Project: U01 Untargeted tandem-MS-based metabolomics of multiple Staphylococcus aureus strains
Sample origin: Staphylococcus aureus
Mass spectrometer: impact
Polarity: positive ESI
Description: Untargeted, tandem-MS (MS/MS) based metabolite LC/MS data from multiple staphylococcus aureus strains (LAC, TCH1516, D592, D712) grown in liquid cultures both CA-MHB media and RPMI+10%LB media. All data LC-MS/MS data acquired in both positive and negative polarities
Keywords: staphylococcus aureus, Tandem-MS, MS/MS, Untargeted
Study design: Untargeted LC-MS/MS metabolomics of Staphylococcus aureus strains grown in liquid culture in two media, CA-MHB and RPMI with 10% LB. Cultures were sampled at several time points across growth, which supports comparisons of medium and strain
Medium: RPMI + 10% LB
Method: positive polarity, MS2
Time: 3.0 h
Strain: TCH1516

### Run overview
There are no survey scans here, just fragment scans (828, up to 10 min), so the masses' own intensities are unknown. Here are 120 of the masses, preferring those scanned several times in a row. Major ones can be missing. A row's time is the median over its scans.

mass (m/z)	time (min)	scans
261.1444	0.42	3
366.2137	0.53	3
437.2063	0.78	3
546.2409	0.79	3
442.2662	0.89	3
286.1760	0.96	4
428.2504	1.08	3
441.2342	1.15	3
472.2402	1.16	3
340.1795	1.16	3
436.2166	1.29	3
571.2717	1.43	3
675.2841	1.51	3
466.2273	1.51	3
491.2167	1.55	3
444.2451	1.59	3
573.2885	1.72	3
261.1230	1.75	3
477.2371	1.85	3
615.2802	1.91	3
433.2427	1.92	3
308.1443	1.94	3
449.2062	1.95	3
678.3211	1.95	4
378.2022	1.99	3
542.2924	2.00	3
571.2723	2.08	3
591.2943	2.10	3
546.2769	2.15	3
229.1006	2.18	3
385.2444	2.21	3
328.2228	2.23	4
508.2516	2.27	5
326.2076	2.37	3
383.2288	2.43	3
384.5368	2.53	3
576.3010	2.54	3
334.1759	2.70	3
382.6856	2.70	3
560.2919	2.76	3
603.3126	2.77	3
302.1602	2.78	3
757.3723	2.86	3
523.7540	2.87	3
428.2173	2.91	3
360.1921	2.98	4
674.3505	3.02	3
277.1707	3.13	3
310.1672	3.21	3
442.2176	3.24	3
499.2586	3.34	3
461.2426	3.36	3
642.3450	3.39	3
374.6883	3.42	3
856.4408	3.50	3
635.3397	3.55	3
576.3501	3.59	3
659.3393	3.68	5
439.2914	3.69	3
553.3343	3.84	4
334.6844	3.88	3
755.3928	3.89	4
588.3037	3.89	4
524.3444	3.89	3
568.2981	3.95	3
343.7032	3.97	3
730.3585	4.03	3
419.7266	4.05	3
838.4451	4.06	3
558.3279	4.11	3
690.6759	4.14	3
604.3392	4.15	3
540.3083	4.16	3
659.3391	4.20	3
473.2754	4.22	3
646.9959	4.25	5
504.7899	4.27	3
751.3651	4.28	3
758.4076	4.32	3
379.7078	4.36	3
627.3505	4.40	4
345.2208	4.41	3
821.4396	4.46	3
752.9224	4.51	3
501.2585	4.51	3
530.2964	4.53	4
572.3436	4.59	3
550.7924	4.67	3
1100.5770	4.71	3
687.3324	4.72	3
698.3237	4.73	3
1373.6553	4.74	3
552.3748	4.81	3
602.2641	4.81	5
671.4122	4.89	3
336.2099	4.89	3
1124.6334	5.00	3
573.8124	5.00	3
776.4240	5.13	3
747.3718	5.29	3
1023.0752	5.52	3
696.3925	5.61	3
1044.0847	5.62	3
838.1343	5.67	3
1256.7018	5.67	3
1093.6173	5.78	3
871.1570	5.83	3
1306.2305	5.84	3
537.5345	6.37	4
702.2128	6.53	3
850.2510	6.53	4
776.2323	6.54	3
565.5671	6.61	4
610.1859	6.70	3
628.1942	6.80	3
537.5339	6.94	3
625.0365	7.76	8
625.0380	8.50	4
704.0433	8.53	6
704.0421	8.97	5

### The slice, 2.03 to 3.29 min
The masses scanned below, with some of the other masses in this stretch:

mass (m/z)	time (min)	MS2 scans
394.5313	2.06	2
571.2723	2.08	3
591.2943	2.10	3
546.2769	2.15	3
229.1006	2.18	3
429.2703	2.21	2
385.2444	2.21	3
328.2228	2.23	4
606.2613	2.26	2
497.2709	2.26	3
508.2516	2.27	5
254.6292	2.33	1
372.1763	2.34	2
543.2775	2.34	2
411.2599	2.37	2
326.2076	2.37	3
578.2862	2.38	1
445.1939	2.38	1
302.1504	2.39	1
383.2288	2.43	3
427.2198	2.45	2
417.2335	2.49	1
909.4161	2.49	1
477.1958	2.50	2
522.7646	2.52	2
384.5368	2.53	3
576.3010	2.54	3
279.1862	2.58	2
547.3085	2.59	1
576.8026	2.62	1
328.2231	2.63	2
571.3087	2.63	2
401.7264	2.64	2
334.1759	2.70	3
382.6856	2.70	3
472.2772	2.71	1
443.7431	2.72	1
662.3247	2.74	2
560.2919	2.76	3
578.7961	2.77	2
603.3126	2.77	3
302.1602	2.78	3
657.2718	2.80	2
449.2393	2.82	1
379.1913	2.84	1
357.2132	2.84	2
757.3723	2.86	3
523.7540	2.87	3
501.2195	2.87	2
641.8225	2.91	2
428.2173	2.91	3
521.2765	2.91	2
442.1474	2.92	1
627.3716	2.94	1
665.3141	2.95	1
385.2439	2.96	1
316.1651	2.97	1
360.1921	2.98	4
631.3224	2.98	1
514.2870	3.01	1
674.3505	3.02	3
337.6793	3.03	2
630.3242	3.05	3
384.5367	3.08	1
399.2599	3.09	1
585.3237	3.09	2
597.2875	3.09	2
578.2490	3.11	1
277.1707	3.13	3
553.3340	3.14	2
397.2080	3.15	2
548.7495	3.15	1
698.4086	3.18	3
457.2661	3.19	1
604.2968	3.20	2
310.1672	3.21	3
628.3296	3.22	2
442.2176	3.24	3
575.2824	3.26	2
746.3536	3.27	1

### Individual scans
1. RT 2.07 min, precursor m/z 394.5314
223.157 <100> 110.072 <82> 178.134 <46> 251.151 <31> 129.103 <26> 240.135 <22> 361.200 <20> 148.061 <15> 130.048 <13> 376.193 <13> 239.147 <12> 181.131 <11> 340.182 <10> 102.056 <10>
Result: By mass alone: 129.103 C6H13N2O+.

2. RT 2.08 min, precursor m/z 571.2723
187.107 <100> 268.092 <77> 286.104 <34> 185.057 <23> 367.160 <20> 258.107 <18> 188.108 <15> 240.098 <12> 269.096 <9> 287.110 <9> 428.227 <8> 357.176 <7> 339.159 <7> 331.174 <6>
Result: C24H39N6O10+; most likely C24H38N6O10 as [M+H]+. No structure assigned. Confidence 0.79.

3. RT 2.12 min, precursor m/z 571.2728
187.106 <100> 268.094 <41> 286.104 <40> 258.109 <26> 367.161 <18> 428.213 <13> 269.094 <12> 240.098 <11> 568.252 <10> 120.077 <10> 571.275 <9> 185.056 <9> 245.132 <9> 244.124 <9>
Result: C24H39N6O10+; most likely C24H38N6O10 as [M+H]+. No structure assigned. A better scan would help confirm this. Confidence 0.78.

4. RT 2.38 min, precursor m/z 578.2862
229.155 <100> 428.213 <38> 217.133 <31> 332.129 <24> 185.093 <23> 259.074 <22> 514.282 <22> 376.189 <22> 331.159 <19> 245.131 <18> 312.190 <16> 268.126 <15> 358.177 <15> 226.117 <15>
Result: C24H44N5O9S+; most likely C24H43N5O9S as [M+H]+. No structure assigned. Confidence 0.84.

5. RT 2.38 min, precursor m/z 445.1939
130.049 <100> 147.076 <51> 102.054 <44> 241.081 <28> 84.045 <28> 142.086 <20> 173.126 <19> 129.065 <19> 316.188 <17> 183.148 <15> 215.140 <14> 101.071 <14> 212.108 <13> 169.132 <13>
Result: By mass alone: 102.054 C4H8NO2+, 101.071 C4H9N2O+, 84.045 C4H6NO+. Possible markers: 84.045 (glutamate or glutamine fragment).

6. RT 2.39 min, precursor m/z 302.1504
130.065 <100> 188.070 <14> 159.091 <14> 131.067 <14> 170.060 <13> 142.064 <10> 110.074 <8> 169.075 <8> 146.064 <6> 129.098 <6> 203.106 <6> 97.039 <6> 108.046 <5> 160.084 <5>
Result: C16H20N3O3+; most likely C16H19N3O3 as [M+H]+. No structure assigned. A better scan would help confirm this. Confidence 0.70.

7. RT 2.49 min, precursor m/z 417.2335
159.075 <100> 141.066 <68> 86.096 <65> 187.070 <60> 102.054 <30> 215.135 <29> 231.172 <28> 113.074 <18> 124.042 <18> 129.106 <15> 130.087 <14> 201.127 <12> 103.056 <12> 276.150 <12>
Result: C18H33N4O7+; most likely C18H32N4O7 as [M+H]+. No structure assigned. Confidence 0.81.

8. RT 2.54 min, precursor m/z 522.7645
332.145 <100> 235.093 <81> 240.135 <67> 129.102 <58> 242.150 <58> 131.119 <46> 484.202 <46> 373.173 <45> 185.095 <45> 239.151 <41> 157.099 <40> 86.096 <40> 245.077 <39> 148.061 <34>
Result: By mass alone: 131.119 C6H15N2O+, 86.096 C5H12N+. Possible markers: 86.096 (leucine or isoleucine immonium).

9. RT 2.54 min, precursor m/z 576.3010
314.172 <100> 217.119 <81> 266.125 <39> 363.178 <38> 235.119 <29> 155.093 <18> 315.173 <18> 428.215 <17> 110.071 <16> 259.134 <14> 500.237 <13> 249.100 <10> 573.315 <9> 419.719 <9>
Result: Unassigned.

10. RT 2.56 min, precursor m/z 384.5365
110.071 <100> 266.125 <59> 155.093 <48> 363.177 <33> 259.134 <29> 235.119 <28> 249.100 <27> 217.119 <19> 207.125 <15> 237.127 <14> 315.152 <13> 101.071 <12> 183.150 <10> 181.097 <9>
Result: By mass alone: 101.071 C4H9N2O+.

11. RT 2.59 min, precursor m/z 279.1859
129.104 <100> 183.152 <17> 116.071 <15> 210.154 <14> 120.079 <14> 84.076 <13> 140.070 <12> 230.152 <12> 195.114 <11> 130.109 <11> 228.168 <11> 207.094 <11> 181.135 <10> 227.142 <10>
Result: By mass alone: 116.071 C5H10NO2+.

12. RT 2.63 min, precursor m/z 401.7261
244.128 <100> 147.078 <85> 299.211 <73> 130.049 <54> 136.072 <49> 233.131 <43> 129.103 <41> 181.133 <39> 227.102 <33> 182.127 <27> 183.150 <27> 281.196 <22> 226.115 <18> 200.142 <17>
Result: By mass alone: 130.049 C5H8NO3+.

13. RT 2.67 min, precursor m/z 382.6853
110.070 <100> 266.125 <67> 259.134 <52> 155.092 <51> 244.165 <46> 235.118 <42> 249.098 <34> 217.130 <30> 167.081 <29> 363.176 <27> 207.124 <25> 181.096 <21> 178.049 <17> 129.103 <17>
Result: By mass alone: 129.103 C6H13N2O+.

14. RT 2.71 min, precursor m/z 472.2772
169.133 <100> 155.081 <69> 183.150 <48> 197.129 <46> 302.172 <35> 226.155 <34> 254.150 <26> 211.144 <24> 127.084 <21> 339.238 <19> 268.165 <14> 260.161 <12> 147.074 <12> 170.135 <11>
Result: C21H38N5O7+; most likely C21H37N5O7 as [M+H]+. No structure assigned. Confidence 0.78.

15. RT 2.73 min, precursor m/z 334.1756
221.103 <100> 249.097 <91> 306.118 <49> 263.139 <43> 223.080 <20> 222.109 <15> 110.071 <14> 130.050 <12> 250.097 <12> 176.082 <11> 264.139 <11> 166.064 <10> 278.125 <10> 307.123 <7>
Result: Tentatively Ala-Pro-Phe, CC(N)C(=O)N1CCCC1C(=O)NC(Cc1ccccc1)C(=O)O or a related isomer (C17H23N3O4, [M+H]+). Confidence 0.60.

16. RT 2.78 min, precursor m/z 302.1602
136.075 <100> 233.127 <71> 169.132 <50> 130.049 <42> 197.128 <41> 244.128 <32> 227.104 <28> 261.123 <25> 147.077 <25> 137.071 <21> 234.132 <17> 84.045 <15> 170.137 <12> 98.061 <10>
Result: By mass alone: 130.049 C5H8NO3+, 98.061 C5H8NO+, 84.045 C4H6NO+.

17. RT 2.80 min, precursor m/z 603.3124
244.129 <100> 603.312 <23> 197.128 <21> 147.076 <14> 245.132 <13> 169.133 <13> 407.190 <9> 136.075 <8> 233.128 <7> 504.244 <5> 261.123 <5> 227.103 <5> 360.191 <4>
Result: Likely CC(C)C(N)C(=O)N1CCCC1C(=O)NC(Cc1ccc(O)cc1)C(=O)N1CCCC1C(=O)NC(CCC(N)=O)C(=O)O or a close isomer (C29H42N6O8, [M+H]+). Confidence 0.78. Class: Polypeptides.

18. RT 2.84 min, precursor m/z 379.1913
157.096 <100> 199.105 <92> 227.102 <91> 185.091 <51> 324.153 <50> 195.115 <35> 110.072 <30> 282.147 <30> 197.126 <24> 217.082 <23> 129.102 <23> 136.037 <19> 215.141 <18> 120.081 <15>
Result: C16H28N4NaO5+; most likely C16H28N4O5 as [M+Na]+. No structure assigned. Another ion of the same compound would help confirm this. Confidence 0.78.

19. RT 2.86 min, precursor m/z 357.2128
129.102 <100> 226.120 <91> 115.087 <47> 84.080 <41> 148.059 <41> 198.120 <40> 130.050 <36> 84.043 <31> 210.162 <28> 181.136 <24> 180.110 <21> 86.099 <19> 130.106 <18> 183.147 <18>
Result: C16H29N4O5+; most likely C16H28N4O5 as [M+H]+. No structure assigned. A better scan would help confirm this. Confidence 0.86.
Candidates for C16H28N4O5 [M+H]+, with the chance of each:
- Pro-Gln-Ile, CCC(C)C(NC(=O)C(CCC(N)=O)NC(=O)C1CCCN1)C(=O)O: 0.14
- something else: 0.86

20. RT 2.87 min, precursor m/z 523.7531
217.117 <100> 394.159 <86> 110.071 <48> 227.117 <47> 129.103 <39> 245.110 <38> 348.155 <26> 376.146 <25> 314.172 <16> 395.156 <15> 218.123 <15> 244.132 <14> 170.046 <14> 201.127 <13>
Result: No confident match or formula.

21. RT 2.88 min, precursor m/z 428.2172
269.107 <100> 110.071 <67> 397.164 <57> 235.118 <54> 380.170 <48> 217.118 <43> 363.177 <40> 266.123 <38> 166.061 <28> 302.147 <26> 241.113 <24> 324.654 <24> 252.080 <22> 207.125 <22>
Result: No annotation.

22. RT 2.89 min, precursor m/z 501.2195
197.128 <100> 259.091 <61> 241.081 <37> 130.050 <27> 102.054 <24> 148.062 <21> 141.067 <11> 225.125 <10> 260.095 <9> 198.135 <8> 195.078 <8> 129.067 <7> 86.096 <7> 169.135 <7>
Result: C21H33N4O10+; most likely C21H32N4O10 as [M+H]+. No structure assigned. Confidence 0.87.
Candidates for C21H32N4O10 [M+H]+, with the chance of each:
- CC(C)CC(NC(=O)C1CCC(=O)N1)C(=O)NC(CCC(=O)O)C(=O)NC(CCC(=O)O)C(=O)O (in silico): 0.08
- CCC(C)C(NC(=O)C1CCC(=O)N1)C(=O)NC(CCC(=O)O)C(=O)NC(CCC(=O)O)C(=O)O (in silico): 0.07
- something else: 0.85

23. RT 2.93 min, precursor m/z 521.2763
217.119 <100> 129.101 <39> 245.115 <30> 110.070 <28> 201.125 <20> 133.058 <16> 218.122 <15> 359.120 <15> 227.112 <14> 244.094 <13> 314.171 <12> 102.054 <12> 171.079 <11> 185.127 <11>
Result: By mass alone: 102.054 C4H8NO2+.

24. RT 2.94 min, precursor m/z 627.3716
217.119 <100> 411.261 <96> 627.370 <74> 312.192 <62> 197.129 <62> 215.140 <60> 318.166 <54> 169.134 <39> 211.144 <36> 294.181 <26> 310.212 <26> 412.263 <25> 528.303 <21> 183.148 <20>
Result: Tentatively CCC(C)C(NC(=O)C1CCCN1C(=O)C(N)C(C)C)C(=O)NC(C(=O)N1CCCC1C(=O)NC(C(=O)O)C(C)O)C(C)O or a related isomer (C29H50N6O9, [M+H]+). Confidence 0.52. Class: Polypeptides.
Candidates for C29H50N6O9 [M+H]+, with the chance of each:
- CCC(C)C(NC(=O)C1CCCN1C(=O)C(N)C(C)C)C(=O)NC(C(=O)N1CCCC1C(=O)NC(C(=O)O)C(C)O)C(C)O: 0.38
- CC(C)CC(NC(=O)C1CCCN1C(=O)C(N)C(C)C)C(=O)NC(C(=O)N1CCCC1C(=O)NC(C(=O)O)C(C)O)C(C)O (in silico): 0.04
- something else: 0.58

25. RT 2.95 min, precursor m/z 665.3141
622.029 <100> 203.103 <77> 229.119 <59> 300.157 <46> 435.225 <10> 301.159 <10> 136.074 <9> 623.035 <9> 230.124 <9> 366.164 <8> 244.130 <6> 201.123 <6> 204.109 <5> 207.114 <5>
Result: C30H45N6O11+; most likely C30H44N6O11 as [M+H]+. No structure assigned. Confidence 0.96. Class: Polypeptides.

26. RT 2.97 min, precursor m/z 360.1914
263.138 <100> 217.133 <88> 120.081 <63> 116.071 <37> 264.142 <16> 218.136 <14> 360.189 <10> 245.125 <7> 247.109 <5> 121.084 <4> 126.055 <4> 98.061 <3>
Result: Tentatively Pro-Phe-Pro, O=C(NC(Cc1ccccc1)C(=O)N1CCCC1C(=O)O)C1CCCN1 or a related isomer (C19H25N3O4, [M+H]+). Confidence 0.57.

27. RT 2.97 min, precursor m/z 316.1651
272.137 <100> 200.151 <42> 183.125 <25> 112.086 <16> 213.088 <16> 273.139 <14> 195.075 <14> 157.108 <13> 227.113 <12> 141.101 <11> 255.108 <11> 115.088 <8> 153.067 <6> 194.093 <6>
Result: By mass alone: 115.088 C5H11N2O+. Formula candidates: C17H22N3O3+, score 0.87. Top candidate: [M+H]+ of C17H21N3O3.

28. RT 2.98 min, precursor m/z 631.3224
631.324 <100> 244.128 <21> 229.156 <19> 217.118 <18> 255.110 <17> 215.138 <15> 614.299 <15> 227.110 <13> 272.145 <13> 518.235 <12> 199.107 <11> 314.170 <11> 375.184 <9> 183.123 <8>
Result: Neutral losses: NH3 to 614.299. C26H47N8O8S+; most likely C26H46N8O8S as [M+H]+. No structure assigned. A better scan would help confirm this. Confidence 0.89.

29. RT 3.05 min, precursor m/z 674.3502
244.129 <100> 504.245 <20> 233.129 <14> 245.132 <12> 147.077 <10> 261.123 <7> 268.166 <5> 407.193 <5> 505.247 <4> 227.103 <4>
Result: Tentatively CC(N)C(=O)NC(C(=O)N1CCCC1C(=O)NC(Cc1ccc(O)cc1)C(=O)N1CCCC1C(=O)NC(CCC(N)=O)C(=O)O)C(C)C or a related isomer (C32H47N7O9, [M+H]+). Confidence 0.51.

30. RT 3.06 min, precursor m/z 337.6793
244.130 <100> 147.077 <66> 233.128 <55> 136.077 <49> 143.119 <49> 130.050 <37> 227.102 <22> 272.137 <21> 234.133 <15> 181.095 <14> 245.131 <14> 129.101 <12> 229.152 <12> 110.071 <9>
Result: By mass alone: 130.050 C5H8NO3+.

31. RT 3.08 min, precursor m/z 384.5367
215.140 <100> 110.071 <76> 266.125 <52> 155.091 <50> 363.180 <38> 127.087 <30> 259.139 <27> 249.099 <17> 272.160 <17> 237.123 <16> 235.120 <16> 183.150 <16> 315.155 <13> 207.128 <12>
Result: Not annotated.

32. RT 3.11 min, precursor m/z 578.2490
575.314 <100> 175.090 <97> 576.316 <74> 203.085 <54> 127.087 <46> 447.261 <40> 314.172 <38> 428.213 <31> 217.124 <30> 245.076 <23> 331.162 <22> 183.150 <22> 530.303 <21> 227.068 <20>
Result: C23H40N5O10S+; most likely C23H39N5O10S as [M+H]+. No structure assigned. Confidence 0.97.

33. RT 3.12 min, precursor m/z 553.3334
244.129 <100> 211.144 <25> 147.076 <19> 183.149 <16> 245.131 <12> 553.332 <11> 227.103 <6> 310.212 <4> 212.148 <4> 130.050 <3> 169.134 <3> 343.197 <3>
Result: Tentatively CC(C)CC(N)C(=O)N1CCCC1C(=O)NC(C(=O)N1CCCC1C(=O)NC(CCC(N)=O)C(=O)O)C(C)C or a related isomer (C26H44N6O7, [M+H]+). Confidence 0.54.

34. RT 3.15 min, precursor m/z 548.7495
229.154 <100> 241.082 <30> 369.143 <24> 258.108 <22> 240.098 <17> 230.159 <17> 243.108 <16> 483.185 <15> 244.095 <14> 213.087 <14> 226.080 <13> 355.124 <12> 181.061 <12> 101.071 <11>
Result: By mass alone: 101.071 C4H9N2O+.

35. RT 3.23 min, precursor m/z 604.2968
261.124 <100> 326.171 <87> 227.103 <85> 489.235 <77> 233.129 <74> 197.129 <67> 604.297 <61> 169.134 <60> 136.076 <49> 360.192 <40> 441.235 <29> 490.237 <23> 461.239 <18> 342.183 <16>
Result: Likely beta-casochemotide-1, CC(C)C(NC(=O)C1CCCN1C(=O)C(N)Cc1ccc(O)cc1)C(=O)NC(CCC(=O)O)C(=O)N1CCCC1C(=O)O or a close isomer (C29H41N5O9, [M+H]+). Confidence 0.74. Class: Polypeptides.

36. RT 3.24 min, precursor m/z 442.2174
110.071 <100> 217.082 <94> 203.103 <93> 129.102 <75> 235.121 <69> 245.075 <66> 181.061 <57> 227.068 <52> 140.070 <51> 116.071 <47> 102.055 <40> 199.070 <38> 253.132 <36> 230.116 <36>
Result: By mass alone: 116.071 C5H10NO2+, 102.055 C4H8NO2+. Formula candidates: C20H32N3O8+, score 0.08.

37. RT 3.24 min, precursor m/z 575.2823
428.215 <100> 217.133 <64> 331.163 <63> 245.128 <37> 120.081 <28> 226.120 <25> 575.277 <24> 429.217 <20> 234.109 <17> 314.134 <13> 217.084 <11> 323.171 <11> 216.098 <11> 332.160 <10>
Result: Tentatively NC(=O)CCC(NC(=O)C1CCCN1C(=O)C1CCCN1C(=O)C(N)Cc1ccccc1)C(=O)NC(CO)C(=O)O or a related isomer (C27H38N6O8, [M+H]+). Confidence 0.52.
Candidates for C27H38N6O8 [M+H]+, with the chance of each:
- NC(=O)CCC(NC(=O)C1CCCN1C(=O)C1CCCN1C(=O)C(N)Cc1ccccc1)C(=O)NC(CO)C(=O)O: 0.44
- something else: 0.56

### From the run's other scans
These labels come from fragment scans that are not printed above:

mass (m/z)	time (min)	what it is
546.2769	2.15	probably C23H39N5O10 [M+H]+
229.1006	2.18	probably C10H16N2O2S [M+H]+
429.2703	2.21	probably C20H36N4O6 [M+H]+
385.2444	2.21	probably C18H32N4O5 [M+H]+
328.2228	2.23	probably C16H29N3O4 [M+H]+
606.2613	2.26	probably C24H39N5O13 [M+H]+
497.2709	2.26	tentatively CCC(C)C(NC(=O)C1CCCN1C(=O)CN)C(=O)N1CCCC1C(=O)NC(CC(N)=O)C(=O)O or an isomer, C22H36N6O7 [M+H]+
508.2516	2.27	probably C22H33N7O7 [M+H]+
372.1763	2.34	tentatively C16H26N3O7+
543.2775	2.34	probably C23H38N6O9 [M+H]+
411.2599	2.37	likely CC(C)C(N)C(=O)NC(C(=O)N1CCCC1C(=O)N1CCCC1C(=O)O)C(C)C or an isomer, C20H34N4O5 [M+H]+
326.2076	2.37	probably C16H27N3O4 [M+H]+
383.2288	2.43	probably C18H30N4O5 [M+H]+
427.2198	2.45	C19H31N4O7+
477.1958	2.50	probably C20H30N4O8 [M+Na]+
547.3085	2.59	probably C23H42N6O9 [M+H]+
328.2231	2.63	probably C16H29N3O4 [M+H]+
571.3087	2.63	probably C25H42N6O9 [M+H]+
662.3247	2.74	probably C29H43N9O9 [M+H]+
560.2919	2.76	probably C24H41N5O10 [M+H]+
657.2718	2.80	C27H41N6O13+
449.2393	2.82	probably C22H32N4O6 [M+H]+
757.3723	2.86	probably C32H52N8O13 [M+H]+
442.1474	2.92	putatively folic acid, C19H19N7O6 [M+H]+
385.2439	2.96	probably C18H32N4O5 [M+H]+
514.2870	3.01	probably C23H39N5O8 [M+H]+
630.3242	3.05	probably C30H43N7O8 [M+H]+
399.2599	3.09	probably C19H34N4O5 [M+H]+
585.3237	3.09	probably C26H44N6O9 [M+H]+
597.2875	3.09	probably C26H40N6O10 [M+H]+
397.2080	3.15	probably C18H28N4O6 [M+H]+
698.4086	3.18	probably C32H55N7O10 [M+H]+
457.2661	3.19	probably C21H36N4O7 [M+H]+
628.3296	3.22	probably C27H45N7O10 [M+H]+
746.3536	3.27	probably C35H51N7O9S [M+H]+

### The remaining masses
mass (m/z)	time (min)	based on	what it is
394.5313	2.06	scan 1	unknown
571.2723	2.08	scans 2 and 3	probably C24H38N6O10 [M+H]+
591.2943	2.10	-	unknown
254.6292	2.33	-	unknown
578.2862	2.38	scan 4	probably C24H43N5O9S [M+H]+
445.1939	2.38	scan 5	unknown
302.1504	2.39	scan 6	probably C16H19N3O3 [M+H]+
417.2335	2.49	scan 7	probably C18H32N4O7 [M+H]+
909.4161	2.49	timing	probably [2M+H]+ of the molecule that gives 477.1958 (C20H30N4O8)
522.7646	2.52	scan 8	unknown
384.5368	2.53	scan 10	unknown
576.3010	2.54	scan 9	unknown
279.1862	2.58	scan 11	unknown
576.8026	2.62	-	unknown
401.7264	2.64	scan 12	unknown
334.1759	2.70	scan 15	tentatively Ala-Pro-Phe or an isomer, C17H23N3O4 [M+H]+
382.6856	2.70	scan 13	unknown
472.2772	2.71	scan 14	probably C21H37N5O7 [M+H]+
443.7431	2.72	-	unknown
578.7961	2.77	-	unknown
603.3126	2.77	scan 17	likely CC(C)C(N)C(=O)N1CCCC1C(=O)NC(Cc1ccc(O)cc1)C(=O)N1CCCC1C(=O)NC(CCC(N)=O)C(=O)O or an isomer, C29H42N6O8 [M+H]+
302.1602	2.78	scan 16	unknown
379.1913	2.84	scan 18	probably C16H28N4O5 [M+Na]+
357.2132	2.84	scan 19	probably C16H28N4O5 [M+H]+
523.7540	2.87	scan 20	unknown
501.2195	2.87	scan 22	probably C21H32N4O10 [M+H]+
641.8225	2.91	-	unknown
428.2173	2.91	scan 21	unknown
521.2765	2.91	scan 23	unknown
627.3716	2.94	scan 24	tentatively CCC(C)C(NC(=O)C1CCCN1C(=O)C(N)C(C)C)C(=O)NC(C(=O)N1CCCC1C(=O)NC(C(=O)O)C(C)O)C(C)O or an isomer, C29H50N6O9 [M+H]+
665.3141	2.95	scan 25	probably C30H44N6O11 [M+H]+
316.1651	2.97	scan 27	unknown
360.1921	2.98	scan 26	tentatively Pro-Phe-Pro or an isomer, C19H25N3O4 [M+H]+
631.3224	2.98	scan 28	probably C26H46N8O8S [M+H]+
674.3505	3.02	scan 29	tentatively CC(N)C(=O)NC(C(=O)N1CCCC1C(=O)NC(Cc1ccc(O)cc1)C(=O)N1CCCC1C(=O)NC(CCC(N)=O)C(=O)O)C(C)C or an isomer, C32H47N7O9 [M+H]+
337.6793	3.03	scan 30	unknown
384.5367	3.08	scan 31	unknown
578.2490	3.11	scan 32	probably C23H39N5O10S [M+H]+
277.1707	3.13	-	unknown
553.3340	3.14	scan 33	tentatively CC(C)CC(N)C(=O)N1CCCC1C(=O)NC(C(=O)N1CCCC1C(=O)NC(CCC(N)=O)C(=O)O)C(C)C or an isomer, C26H44N6O7 [M+H]+
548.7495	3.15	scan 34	unknown
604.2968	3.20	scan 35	likely beta-casochemotide-1 or an isomer, C29H41N5O9 [M+H]+
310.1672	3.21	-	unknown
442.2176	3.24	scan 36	unknown
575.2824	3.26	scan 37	tentatively NC(=O)CCC(NC(=O)C1CCCN1C(=O)C1CCCN1C(=O)C(N)Cc1ccccc1)C(=O)NC(CO)C(=O)O or an isomer, C27H38N6O8 [M+H]+

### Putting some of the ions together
- At 2.50 min, 2 masses probably come from one molecule, C20H30N4O8: 477.1958 [M+Na]+ and 909.4161 [2M+H]+.